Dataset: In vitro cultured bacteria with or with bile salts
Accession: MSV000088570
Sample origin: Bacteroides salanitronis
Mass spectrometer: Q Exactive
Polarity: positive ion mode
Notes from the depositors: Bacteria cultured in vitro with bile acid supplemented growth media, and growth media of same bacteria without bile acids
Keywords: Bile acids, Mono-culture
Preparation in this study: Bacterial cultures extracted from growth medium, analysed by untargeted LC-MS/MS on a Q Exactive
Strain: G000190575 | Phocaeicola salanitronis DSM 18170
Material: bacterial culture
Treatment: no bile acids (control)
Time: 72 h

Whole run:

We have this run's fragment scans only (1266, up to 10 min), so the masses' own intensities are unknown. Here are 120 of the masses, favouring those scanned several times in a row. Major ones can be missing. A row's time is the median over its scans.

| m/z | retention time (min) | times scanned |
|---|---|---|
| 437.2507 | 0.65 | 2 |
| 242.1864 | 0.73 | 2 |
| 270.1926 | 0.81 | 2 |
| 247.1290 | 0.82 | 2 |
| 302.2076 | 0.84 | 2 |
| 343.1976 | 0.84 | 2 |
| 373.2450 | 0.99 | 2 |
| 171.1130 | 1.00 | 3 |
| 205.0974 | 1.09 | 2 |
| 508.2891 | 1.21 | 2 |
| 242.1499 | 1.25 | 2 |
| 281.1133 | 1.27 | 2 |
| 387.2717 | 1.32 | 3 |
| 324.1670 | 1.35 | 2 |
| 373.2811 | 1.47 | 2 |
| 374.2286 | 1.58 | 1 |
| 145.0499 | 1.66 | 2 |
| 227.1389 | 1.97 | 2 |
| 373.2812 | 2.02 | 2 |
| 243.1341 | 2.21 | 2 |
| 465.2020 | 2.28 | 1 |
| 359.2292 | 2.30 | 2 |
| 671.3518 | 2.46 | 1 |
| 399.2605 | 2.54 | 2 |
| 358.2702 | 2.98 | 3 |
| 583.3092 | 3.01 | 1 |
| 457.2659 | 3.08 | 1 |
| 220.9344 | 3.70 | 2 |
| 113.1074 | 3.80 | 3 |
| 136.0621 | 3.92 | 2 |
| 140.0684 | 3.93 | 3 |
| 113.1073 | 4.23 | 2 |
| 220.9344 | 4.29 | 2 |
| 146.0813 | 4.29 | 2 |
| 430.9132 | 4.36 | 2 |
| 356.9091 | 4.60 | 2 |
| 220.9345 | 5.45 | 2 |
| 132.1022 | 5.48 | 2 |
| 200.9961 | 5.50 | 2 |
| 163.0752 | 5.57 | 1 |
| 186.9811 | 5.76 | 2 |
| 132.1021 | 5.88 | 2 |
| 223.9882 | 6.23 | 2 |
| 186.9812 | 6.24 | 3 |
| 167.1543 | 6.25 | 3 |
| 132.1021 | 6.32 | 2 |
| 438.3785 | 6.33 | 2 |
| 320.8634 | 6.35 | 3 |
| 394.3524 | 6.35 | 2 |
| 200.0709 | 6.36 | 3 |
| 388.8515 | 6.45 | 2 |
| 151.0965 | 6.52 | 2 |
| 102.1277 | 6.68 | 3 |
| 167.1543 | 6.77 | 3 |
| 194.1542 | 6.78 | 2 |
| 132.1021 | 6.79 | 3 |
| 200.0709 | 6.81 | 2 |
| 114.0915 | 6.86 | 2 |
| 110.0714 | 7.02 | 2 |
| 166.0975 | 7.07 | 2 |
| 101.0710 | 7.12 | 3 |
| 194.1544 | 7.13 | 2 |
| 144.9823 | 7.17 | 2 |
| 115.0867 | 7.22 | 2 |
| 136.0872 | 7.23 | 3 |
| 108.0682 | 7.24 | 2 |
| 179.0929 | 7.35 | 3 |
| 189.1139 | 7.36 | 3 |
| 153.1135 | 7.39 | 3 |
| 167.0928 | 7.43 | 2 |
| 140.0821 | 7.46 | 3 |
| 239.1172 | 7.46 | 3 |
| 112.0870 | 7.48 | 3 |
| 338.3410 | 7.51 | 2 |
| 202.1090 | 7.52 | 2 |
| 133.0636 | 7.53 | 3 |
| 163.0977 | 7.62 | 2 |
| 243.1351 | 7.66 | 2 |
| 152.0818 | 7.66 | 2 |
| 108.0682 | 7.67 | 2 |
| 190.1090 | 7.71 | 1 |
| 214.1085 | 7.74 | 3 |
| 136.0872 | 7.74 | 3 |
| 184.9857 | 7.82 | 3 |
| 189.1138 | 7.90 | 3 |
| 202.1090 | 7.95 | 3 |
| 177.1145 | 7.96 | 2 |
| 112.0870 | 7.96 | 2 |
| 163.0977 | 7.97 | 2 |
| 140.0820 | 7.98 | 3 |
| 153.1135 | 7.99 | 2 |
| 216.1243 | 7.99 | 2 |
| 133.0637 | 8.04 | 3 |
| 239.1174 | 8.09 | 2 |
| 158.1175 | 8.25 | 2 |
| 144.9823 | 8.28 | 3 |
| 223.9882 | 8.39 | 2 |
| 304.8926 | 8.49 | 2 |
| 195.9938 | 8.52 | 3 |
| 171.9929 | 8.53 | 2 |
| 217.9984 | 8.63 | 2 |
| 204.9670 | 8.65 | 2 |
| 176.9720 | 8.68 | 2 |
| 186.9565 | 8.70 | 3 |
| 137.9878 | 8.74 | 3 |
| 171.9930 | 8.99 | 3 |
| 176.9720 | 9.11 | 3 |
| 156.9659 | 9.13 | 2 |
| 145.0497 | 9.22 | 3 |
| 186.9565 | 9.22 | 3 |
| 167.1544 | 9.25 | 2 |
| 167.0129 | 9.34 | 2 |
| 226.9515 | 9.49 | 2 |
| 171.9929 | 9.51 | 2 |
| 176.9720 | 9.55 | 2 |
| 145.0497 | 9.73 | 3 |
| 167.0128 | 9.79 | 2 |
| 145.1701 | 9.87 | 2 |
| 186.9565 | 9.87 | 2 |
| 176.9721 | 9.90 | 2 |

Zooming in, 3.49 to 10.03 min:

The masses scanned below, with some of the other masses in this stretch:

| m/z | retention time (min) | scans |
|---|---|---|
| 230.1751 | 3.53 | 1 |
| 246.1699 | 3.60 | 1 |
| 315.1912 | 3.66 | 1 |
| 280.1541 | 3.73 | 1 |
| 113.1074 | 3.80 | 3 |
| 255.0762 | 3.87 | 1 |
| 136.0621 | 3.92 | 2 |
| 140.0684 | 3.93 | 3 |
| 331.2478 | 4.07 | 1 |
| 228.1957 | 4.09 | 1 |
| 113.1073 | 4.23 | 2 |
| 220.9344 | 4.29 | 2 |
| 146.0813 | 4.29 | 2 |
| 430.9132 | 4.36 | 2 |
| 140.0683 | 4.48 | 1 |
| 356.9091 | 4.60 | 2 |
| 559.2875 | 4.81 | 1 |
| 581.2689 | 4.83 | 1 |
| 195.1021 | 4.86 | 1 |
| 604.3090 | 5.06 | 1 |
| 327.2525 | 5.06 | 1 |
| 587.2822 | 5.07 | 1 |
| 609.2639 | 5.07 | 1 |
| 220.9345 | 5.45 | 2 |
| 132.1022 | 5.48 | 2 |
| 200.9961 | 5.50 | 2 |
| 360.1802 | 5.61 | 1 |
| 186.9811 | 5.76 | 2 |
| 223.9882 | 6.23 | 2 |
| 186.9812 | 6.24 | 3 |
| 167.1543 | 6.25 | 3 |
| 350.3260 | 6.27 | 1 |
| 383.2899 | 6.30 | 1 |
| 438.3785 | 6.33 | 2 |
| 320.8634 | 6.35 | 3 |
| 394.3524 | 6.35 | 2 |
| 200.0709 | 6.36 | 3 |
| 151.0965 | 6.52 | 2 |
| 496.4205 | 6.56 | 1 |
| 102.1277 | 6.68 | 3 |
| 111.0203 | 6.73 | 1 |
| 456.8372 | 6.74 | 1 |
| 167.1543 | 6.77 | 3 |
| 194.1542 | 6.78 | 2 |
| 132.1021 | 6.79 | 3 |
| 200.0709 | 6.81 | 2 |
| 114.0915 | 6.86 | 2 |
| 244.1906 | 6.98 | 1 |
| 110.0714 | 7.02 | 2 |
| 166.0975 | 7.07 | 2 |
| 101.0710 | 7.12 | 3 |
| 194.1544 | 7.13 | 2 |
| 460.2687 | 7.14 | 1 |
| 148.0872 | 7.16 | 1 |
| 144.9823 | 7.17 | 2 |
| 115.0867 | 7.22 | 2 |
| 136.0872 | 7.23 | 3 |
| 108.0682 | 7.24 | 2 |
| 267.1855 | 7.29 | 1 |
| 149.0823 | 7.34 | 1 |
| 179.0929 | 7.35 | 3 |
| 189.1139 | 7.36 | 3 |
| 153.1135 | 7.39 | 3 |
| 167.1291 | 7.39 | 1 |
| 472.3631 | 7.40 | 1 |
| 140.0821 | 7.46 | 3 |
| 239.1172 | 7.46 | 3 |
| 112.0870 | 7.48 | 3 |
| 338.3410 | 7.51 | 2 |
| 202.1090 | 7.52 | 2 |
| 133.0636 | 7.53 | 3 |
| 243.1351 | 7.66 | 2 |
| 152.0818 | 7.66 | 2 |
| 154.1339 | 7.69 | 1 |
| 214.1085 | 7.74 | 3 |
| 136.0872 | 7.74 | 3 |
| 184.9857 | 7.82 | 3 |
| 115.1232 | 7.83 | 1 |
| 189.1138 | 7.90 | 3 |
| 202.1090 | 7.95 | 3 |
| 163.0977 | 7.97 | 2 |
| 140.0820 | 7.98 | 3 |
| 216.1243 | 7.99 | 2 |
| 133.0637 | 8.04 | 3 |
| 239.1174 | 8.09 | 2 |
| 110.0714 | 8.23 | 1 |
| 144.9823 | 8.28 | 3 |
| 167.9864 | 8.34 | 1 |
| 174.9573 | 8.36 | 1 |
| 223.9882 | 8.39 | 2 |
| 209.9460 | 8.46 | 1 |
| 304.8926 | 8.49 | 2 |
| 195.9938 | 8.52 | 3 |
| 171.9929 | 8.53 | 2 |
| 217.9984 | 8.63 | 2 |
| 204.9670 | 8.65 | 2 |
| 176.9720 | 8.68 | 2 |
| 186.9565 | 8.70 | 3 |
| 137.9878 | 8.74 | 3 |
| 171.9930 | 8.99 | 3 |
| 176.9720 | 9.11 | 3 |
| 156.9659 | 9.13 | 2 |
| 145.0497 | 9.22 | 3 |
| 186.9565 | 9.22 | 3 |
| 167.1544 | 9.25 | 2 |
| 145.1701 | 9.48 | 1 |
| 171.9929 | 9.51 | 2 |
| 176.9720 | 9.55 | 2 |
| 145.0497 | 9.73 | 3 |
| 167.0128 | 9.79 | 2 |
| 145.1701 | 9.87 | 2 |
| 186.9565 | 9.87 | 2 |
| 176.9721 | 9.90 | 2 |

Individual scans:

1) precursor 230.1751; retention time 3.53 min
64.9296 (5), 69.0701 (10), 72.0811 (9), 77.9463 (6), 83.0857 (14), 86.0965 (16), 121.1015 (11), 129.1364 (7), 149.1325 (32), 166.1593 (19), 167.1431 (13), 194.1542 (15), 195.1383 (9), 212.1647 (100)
Ion C12H24NO3+, likely [M+H]+ of C12H23NO3; structure open. Likely class: Fatty Acyls.
Ranked candidates for C12H23NO3 [M+H]+: 12-amino-12-oxododecanoic acid, NC(=O)CCCCCCCCCCC(=O)O (in silico) (0.21); other (0.79)

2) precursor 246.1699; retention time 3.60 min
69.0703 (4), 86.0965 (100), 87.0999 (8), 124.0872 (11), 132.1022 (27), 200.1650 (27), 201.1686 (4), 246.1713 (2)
Ion formula C12H24NO4+; adduct and structure open. Likely class: Carboxylic acids and derivatives.

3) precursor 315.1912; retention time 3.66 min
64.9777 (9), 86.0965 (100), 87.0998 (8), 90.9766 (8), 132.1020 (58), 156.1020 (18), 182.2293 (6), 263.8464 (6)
Ion C15H27N2O5+, likely [M+H]+ of C15H26N2O5; structure open. Likely class: Carboxylic acids and derivatives.

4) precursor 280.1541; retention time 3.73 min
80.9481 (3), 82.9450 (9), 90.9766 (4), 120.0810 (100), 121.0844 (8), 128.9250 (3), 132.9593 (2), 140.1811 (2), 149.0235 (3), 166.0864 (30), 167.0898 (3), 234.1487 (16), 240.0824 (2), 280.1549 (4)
Ion formula C15H22NO4+; adduct and structure open. This scan alone may not settle the call.

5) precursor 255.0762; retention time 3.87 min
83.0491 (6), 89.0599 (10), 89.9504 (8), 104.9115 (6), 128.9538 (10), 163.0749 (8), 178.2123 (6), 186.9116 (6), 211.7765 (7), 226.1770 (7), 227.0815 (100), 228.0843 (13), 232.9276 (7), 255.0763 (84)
Ion C14H11N2O3+, likely [M+H]+ of C14H10N2O3; structure open.
Ranked candidates for C14H10N2O3 [M+H]+: 9H-Pyrido(3,4-b)indole-3-carboxylic acid, 1-acetyl-, CC(=O)c1nc(C(=O)O)cc2c1[nH]c1ccccc12 (0.28); 5-methyl-4-oxo-1H-1,10-phenanthroline-2-carboxylic acid, Cc1cc2cccnc2c2[nH]c(C(=O)O)cc(=O)c12 (0.04); other (0.68)

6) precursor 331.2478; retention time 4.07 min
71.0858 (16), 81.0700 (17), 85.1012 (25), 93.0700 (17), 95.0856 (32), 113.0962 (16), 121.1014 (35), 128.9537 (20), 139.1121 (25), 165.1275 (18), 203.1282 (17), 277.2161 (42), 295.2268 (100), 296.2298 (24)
Ion C18H35O5+, likely [M+H]+ of C18H34O5; structure open.

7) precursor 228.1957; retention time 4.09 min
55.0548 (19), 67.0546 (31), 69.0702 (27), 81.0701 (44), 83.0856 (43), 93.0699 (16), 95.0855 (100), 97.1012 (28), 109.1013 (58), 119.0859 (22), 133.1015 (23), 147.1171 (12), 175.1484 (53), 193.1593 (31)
Ion formula C13H26NO2+; adduct and structure open.

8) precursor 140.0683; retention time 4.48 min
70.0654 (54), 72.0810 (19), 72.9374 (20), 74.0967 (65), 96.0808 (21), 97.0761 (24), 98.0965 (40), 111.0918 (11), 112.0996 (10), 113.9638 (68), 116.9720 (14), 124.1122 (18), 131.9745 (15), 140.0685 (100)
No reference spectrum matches. Formula: undetermined. Low-mass fragments fit 72.0810 C4H10N+, 70.0654 C4H8N+.

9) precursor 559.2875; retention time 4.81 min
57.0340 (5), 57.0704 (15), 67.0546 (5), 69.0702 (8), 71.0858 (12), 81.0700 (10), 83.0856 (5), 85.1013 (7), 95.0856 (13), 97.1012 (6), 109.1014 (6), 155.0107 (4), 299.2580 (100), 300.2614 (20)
Ion C24H48O12P+, likely [M+H]+ of C24H47O12P; structure open. Likely class: Glycerophospholipids.

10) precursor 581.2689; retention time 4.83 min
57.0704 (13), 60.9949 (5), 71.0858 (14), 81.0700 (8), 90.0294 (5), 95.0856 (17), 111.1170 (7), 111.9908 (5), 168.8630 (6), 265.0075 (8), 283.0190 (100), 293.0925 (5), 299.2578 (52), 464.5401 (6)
Appears at about the same time as scan 9, and together they fit one molecule, C24H47O12P, as [M+H]+ there and [M+Na]+ here. Going by this scan only: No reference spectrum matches. Formula: undetermined. Low-mass fragments fit 111.1170 C8H15+, 95.0856 C7H11+, 81.0700 C6H9+, 71.0858 C5H11+, 57.0704 C4H9+.

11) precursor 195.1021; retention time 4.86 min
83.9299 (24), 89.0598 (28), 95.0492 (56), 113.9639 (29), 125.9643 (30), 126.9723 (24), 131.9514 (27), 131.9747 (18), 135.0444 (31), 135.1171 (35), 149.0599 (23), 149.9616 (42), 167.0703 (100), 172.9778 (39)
Ion C11H15O3+, likely [M+H]+ of C11H14O3; structure open.

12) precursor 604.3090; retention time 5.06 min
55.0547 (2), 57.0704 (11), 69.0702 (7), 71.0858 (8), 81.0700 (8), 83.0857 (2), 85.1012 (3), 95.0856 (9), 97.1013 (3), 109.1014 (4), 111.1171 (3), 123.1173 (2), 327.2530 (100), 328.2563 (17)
Probably PI 16:0, C25H47O13P, as [M+NH4]+.

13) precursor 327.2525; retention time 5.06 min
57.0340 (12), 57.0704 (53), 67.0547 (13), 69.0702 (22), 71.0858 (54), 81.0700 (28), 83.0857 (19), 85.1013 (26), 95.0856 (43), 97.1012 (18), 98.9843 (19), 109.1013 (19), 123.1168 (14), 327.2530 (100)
Best ion formula, uncertain: C19H35O4+.

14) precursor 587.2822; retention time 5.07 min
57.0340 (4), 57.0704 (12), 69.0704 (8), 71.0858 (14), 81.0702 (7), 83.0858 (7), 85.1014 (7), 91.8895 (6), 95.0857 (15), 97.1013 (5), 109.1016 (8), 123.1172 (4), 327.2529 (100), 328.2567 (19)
Elutes with scan 12, and the two masses fit one molecule, C25H47O13P, as [M+NH4]+ there and [M+H]+ here. Probably PI 16:0, C25H47O13P, as [M+H]+.

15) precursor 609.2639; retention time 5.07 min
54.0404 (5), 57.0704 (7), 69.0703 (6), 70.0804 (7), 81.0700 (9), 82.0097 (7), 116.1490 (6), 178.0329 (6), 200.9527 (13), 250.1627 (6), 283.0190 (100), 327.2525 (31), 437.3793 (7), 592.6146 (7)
Elutes with scan 12, and together they fit one molecule, C25H47O13P, as [M+NH4]+ there and [M+Na]+ here. [M+Na]+ of PI 16:0, C25H47O13P.

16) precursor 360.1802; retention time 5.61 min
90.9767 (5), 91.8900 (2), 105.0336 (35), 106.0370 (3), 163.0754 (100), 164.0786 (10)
Ion formula C20H26NO5+; adduct and structure open. This ion alone may not settle the call.

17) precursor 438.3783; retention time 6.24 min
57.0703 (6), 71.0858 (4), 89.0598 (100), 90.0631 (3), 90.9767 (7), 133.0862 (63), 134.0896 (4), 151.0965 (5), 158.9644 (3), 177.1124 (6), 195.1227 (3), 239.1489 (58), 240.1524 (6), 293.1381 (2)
Ion C23H52NO6+, likely [M+NH4]+ of C23H48O6; structure open. Likely class: Organooxygen compounds.
Ranked candidates for C23H48O6 [M+NH4]+: 2-[2-[2-[2-(2-tridecoxyethoxy)ethoxy]ethoxy]ethoxy]ethanol, CCCCCCCCCCCCCOCCOCCOCCOCCOCCO (0.13); CCCCCCCCCCCC(C)OCCOCCOCCOCCOCCO (in silico) (0.08); CCCCCCCC(CCCCC)OCCOCCOCCOCCOCCO (0.03); other (0.76)

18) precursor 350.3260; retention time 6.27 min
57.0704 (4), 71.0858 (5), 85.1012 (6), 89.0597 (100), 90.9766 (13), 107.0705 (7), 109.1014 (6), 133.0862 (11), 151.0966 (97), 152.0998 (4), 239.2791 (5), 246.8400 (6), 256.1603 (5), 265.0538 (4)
Ion C19H44NO4+, likely [M+NH4]+ of C19H40O4; structure open. Likely class: Organooxygen compounds.
Ranked candidates for C19H40O4 [M+NH4]+: 2-[2-(2-tridecoxyethoxy)ethoxy]ethanol, CCCCCCCCCCCCCOCCOCCOCCO (0.50); 2-[2-(2-tridecan-2-yloxyethoxy)ethoxy]ethanol, CCCCCCCCCCCC(C)OCCOCCOCCO (0.09); other (0.41)

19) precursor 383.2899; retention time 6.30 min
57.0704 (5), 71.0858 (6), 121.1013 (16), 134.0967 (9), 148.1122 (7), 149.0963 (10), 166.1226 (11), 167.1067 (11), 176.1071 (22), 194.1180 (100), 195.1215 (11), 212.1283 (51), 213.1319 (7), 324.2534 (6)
Ion C21H39N2O4+, likely [M+NH4]+ of C21H35NO4; structure open.

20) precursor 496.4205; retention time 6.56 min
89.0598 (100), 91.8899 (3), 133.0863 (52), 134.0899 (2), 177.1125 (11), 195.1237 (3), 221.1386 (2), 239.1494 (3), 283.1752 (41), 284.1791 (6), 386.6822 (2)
Ion C26H58NO7+, likely [M+NH4]+ of C26H54O7; structure open. Likely class: Organooxygen compounds.

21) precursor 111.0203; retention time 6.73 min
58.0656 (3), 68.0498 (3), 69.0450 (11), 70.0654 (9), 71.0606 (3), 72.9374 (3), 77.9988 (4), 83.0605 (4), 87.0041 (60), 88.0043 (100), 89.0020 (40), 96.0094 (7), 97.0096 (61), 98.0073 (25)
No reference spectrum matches. Formula: undetermined.

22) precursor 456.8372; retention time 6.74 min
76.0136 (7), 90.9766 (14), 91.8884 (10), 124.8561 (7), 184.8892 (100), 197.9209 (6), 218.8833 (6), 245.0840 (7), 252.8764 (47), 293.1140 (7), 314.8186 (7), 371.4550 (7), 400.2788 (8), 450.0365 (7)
Reads as inorganic or metal-containing ion.

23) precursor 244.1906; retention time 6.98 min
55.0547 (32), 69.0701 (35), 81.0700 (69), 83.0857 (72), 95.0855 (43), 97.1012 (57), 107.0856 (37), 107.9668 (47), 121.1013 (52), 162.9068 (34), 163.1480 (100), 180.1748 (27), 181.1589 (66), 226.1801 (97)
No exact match. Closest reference: Brassylic acid, O=C(O)CCCCCCCCCCCC(=O)O ([M+H]+ 245.1747), shifted by -0.9840 (+HN -O). That gives C13H25NO3 ([M+H]+). The scaffold is a hypothesis.

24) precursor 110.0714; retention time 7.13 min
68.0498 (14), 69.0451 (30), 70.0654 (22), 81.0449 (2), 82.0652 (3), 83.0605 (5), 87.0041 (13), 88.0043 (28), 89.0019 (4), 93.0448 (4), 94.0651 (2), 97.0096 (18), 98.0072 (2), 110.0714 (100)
Ion formula C5H8N3+; adduct and structure open.

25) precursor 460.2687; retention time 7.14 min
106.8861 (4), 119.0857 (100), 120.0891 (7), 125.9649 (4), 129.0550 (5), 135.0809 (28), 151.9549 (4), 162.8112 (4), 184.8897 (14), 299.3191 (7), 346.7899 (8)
Best ion formula, uncertain: C26H38NO6+. This scan alone may not settle the call.

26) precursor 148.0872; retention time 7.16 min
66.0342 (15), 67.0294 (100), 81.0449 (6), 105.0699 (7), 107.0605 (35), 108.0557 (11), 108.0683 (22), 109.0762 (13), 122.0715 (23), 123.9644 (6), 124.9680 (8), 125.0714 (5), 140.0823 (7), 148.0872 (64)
Ion formula C8H10N3+; adduct and structure open.

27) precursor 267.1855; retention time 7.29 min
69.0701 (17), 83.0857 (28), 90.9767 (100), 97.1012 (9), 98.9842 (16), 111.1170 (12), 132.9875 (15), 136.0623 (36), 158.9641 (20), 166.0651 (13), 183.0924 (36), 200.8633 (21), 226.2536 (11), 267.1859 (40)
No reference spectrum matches. Formula: undetermined. Low-mass fragments fit 97.1012 C7H13+, 83.0857 C6H11+, 69.0701 C5H9+.

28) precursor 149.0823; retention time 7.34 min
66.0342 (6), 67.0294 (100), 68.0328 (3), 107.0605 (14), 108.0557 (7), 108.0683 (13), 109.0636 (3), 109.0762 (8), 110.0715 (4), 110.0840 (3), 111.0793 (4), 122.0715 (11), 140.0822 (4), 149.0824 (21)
Ion C7H9N4+, likely [M+H]+ of C7H8N4; structure open.
Ranked candidates for C7H8N4 [M+H]+: (2,6-dimethylpyrimidin-4-yl)cyanamide, Cc1cc(NC#N)nc(C)n1 (0.40); (4,6-Dimethylpyrimidin-2-yl)cyanamide, Cc1cc(C)nc(NC#N)n1 (0.14); 5,7-dimethyl-[1,2,4]triazolo[1,5-a]pyrimidine, Cc1cc(C)n2ncnc2n1 (0.10); other (0.36)

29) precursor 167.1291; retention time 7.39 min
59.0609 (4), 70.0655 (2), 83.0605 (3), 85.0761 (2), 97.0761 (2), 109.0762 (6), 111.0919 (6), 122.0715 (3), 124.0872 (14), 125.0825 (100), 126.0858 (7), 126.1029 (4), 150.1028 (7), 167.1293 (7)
Ion formula C8H15N4+; adduct and structure open.

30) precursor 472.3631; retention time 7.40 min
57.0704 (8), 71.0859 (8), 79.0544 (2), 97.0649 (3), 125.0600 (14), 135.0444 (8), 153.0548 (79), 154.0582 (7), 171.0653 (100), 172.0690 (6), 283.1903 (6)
Ion C26H50NO6+, likely [M+NH4]+ of C26H46O6; structure open.

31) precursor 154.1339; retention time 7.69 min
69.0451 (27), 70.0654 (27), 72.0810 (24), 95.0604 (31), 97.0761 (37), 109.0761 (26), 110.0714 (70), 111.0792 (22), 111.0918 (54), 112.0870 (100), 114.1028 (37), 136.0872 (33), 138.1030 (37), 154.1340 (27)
Ion C8H16N3+, likely [M+H]+ of C8H15N3; structure open.

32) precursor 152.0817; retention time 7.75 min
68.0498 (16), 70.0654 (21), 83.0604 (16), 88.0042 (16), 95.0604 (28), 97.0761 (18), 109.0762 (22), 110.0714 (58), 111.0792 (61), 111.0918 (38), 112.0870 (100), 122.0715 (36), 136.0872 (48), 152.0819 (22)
Ion C7H10N3O+, likely [M+H]+ of C7H9N3O; structure open.

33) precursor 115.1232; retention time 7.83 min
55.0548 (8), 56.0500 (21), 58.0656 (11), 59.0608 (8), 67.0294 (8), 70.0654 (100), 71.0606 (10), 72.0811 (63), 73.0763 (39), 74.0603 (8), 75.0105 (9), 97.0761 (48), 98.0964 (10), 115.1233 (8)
Ion C6H15N2+, likely [M+H]+ of C6H14N2; structure open.

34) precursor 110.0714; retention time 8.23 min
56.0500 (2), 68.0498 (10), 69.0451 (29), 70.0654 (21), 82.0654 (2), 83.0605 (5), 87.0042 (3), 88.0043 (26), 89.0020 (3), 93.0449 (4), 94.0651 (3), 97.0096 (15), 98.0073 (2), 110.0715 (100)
Ion formula C5H8N3+; adduct and structure open.

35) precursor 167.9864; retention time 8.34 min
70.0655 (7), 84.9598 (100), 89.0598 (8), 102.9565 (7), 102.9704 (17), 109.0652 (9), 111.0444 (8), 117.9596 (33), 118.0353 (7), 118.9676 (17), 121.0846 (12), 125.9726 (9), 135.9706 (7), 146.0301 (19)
Reads as inorganic or metal-containing ion.

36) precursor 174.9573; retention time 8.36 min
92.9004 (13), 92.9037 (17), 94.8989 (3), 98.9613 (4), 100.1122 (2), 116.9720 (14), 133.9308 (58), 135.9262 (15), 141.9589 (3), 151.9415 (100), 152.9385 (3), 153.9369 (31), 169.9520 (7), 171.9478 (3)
Reads as inorganic or metal-containing ion.

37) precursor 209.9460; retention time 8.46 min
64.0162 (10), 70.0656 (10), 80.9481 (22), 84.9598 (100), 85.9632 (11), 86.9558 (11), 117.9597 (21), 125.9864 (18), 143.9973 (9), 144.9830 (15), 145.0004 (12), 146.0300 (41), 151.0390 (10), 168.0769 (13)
Reads as inorganic or metal-containing ion. This scan alone may not settle the call.

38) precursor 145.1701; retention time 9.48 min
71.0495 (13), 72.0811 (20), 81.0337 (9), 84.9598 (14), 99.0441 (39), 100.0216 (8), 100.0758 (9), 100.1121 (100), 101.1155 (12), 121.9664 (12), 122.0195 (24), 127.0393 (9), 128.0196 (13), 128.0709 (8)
Ion C8H21N2+, likely [M+H]+ of C8H20N2; structure open. Some main peaks are unassigned, so the spectrum may be mixed.

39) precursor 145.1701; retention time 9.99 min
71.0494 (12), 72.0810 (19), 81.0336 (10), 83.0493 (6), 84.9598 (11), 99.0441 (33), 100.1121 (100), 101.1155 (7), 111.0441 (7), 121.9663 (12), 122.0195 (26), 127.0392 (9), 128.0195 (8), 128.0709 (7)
Ion C8H21N2+, likely [M+H]+ of C8H20N2; structure open. Likely class: Organonitrogen compounds.

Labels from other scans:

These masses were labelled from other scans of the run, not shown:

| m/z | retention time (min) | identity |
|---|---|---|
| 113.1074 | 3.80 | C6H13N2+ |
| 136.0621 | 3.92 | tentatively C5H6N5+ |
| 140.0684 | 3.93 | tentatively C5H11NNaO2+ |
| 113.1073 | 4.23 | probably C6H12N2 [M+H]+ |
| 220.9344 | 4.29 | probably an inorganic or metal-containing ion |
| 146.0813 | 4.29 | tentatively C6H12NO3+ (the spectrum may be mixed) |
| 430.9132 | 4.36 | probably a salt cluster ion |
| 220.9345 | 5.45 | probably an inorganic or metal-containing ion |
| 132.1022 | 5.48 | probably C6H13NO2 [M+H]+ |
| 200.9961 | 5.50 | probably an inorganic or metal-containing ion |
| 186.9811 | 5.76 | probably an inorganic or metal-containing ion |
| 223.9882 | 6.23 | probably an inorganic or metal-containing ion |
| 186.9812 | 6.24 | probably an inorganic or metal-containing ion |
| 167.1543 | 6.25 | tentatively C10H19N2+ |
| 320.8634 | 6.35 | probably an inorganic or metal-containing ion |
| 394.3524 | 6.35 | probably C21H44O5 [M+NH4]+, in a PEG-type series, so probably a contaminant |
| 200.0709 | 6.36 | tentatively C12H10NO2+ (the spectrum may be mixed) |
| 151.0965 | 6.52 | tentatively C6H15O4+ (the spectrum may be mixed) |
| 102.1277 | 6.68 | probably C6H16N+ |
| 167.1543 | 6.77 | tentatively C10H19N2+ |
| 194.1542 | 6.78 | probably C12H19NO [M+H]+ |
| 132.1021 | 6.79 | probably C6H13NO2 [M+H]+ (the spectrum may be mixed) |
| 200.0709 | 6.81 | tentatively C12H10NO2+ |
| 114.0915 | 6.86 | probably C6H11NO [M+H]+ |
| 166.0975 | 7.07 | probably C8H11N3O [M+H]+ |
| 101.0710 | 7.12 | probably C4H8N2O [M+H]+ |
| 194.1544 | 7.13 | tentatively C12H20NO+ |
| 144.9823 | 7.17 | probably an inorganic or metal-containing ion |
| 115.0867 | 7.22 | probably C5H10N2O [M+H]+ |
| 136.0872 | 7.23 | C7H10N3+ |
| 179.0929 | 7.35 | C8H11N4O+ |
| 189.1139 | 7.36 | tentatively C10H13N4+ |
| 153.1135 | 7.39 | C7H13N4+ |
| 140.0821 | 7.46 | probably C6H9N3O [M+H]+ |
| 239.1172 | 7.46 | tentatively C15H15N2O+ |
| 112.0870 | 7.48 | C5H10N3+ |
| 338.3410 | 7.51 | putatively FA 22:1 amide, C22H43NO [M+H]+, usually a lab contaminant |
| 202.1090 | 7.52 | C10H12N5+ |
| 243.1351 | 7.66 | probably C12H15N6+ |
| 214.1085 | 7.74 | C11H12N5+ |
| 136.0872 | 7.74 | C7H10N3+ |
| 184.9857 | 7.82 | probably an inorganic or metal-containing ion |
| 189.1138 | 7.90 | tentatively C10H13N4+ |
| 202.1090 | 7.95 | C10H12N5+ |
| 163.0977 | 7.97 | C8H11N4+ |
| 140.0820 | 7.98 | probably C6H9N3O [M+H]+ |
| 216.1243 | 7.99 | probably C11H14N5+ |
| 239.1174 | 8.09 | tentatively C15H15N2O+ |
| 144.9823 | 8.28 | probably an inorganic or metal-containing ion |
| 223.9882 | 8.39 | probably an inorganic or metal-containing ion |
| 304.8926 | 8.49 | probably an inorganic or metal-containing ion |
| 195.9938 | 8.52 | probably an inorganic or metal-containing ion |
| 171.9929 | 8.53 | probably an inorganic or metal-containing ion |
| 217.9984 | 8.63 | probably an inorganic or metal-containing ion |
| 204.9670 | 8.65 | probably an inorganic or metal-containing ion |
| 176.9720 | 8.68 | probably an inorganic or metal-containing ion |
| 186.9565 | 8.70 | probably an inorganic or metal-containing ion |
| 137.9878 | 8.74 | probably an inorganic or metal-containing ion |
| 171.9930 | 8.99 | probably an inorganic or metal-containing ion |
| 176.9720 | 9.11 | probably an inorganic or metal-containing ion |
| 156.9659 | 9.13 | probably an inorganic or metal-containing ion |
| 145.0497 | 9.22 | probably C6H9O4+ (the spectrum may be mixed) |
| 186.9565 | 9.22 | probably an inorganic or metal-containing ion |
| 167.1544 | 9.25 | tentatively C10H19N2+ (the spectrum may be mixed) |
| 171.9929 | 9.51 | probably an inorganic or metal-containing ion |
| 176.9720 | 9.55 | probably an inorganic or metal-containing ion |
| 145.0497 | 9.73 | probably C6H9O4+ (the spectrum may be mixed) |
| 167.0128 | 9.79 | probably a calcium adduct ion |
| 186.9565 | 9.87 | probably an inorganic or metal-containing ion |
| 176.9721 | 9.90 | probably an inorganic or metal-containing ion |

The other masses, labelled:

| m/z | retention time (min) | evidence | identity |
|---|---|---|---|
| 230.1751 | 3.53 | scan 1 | probably C12H23NO3 [M+H]+ |
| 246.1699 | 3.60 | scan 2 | C12H24NO4+ |
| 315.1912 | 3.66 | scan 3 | probably C15H26N2O5 [M+H]+ |
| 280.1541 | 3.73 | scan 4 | probably C15H22NO4+ |
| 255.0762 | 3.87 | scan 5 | probably C14H10N2O3 [M+H]+ |
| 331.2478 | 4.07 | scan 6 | probably C18H34O5 [M+H]+ |
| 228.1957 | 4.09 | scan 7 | C13H26NO2+ |
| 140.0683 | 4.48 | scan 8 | unknown |
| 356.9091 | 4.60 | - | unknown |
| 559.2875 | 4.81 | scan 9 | probably C24H47O12P [M+H]+ |
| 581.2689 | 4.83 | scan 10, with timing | probably [M+Na]+ of the molecule that gives 559.2875 (C24H47O12P) |
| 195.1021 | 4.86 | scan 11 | probably C11H14O3 [M+H]+ |
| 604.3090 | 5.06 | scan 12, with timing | probably [M+NH4]+ of the molecule that gives 587.2822 (likely PI 16:0) |
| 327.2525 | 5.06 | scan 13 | tentatively C19H35O4+ |
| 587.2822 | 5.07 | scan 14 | likely PI 16:0, C25H47O13P [M+H]+ |
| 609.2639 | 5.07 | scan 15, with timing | probably [M+Na]+ of the molecule that gives 587.2822 (likely PI 16:0) |
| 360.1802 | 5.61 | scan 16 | probably C20H26NO5+ |
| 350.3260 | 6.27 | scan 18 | probably C19H40O4 [M+NH4]+, in a PEG-type series, so probably a contaminant |
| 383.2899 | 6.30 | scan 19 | probably C21H35NO4 [M+NH4]+ |
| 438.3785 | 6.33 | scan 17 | probably C23H48O6 [M+NH4]+, in a PEG-type series, so probably a contaminant |
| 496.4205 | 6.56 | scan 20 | probably C26H54O7 [M+NH4]+, in a PEG-type series, so probably a contaminant |
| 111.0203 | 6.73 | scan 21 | unknown |
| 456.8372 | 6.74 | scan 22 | probably an inorganic or metal-containing ion |
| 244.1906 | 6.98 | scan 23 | probably C13H25NO3 [M+H]+ |
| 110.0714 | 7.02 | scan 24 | C5H8N3+ |
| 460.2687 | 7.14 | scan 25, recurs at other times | tentatively C26H38NO6+ (perhaps background, or a peak's tail) |
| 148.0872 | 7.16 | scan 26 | C8H10N3+ |
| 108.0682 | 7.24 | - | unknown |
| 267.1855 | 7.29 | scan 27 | unknown |
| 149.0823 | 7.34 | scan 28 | probably C7H8N4 [M+H]+ |
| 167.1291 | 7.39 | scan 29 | C8H15N4+ |
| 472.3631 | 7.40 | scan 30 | probably C26H46O6 [M+NH4]+ |
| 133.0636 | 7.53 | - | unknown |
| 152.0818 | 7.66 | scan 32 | probably C7H9N3O [M+H]+ |
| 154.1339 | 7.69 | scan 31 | probably C8H15N3 [M+H]+ |
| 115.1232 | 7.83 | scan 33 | probably C6H14N2 [M+H]+ |
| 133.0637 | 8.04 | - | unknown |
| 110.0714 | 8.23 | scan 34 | C5H8N3+ |
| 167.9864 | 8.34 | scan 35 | probably an inorganic or metal-containing ion |
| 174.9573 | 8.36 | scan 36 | probably an inorganic or metal-containing ion |
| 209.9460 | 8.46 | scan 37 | probably an inorganic or metal-containing ion |
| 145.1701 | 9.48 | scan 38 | probably C8H20N2 [M+H]+ (the spectrum may be mixed) |
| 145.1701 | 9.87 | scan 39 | probably C8H20N2 [M+H]+ |

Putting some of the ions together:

- At 4.81 min, 2 masses probably come from one molecule, C24H47O12P: 559.2875 [M+H]+ and 581.2689 [M+Na]+.
- At 5.07 min, 3 masses probably come from one molecule, likely PI 16:0 (C25H47O13P): 587.2822 [M+H]+, 609.2639 [M+Na]+ and 604.3090 [M+NH4]+.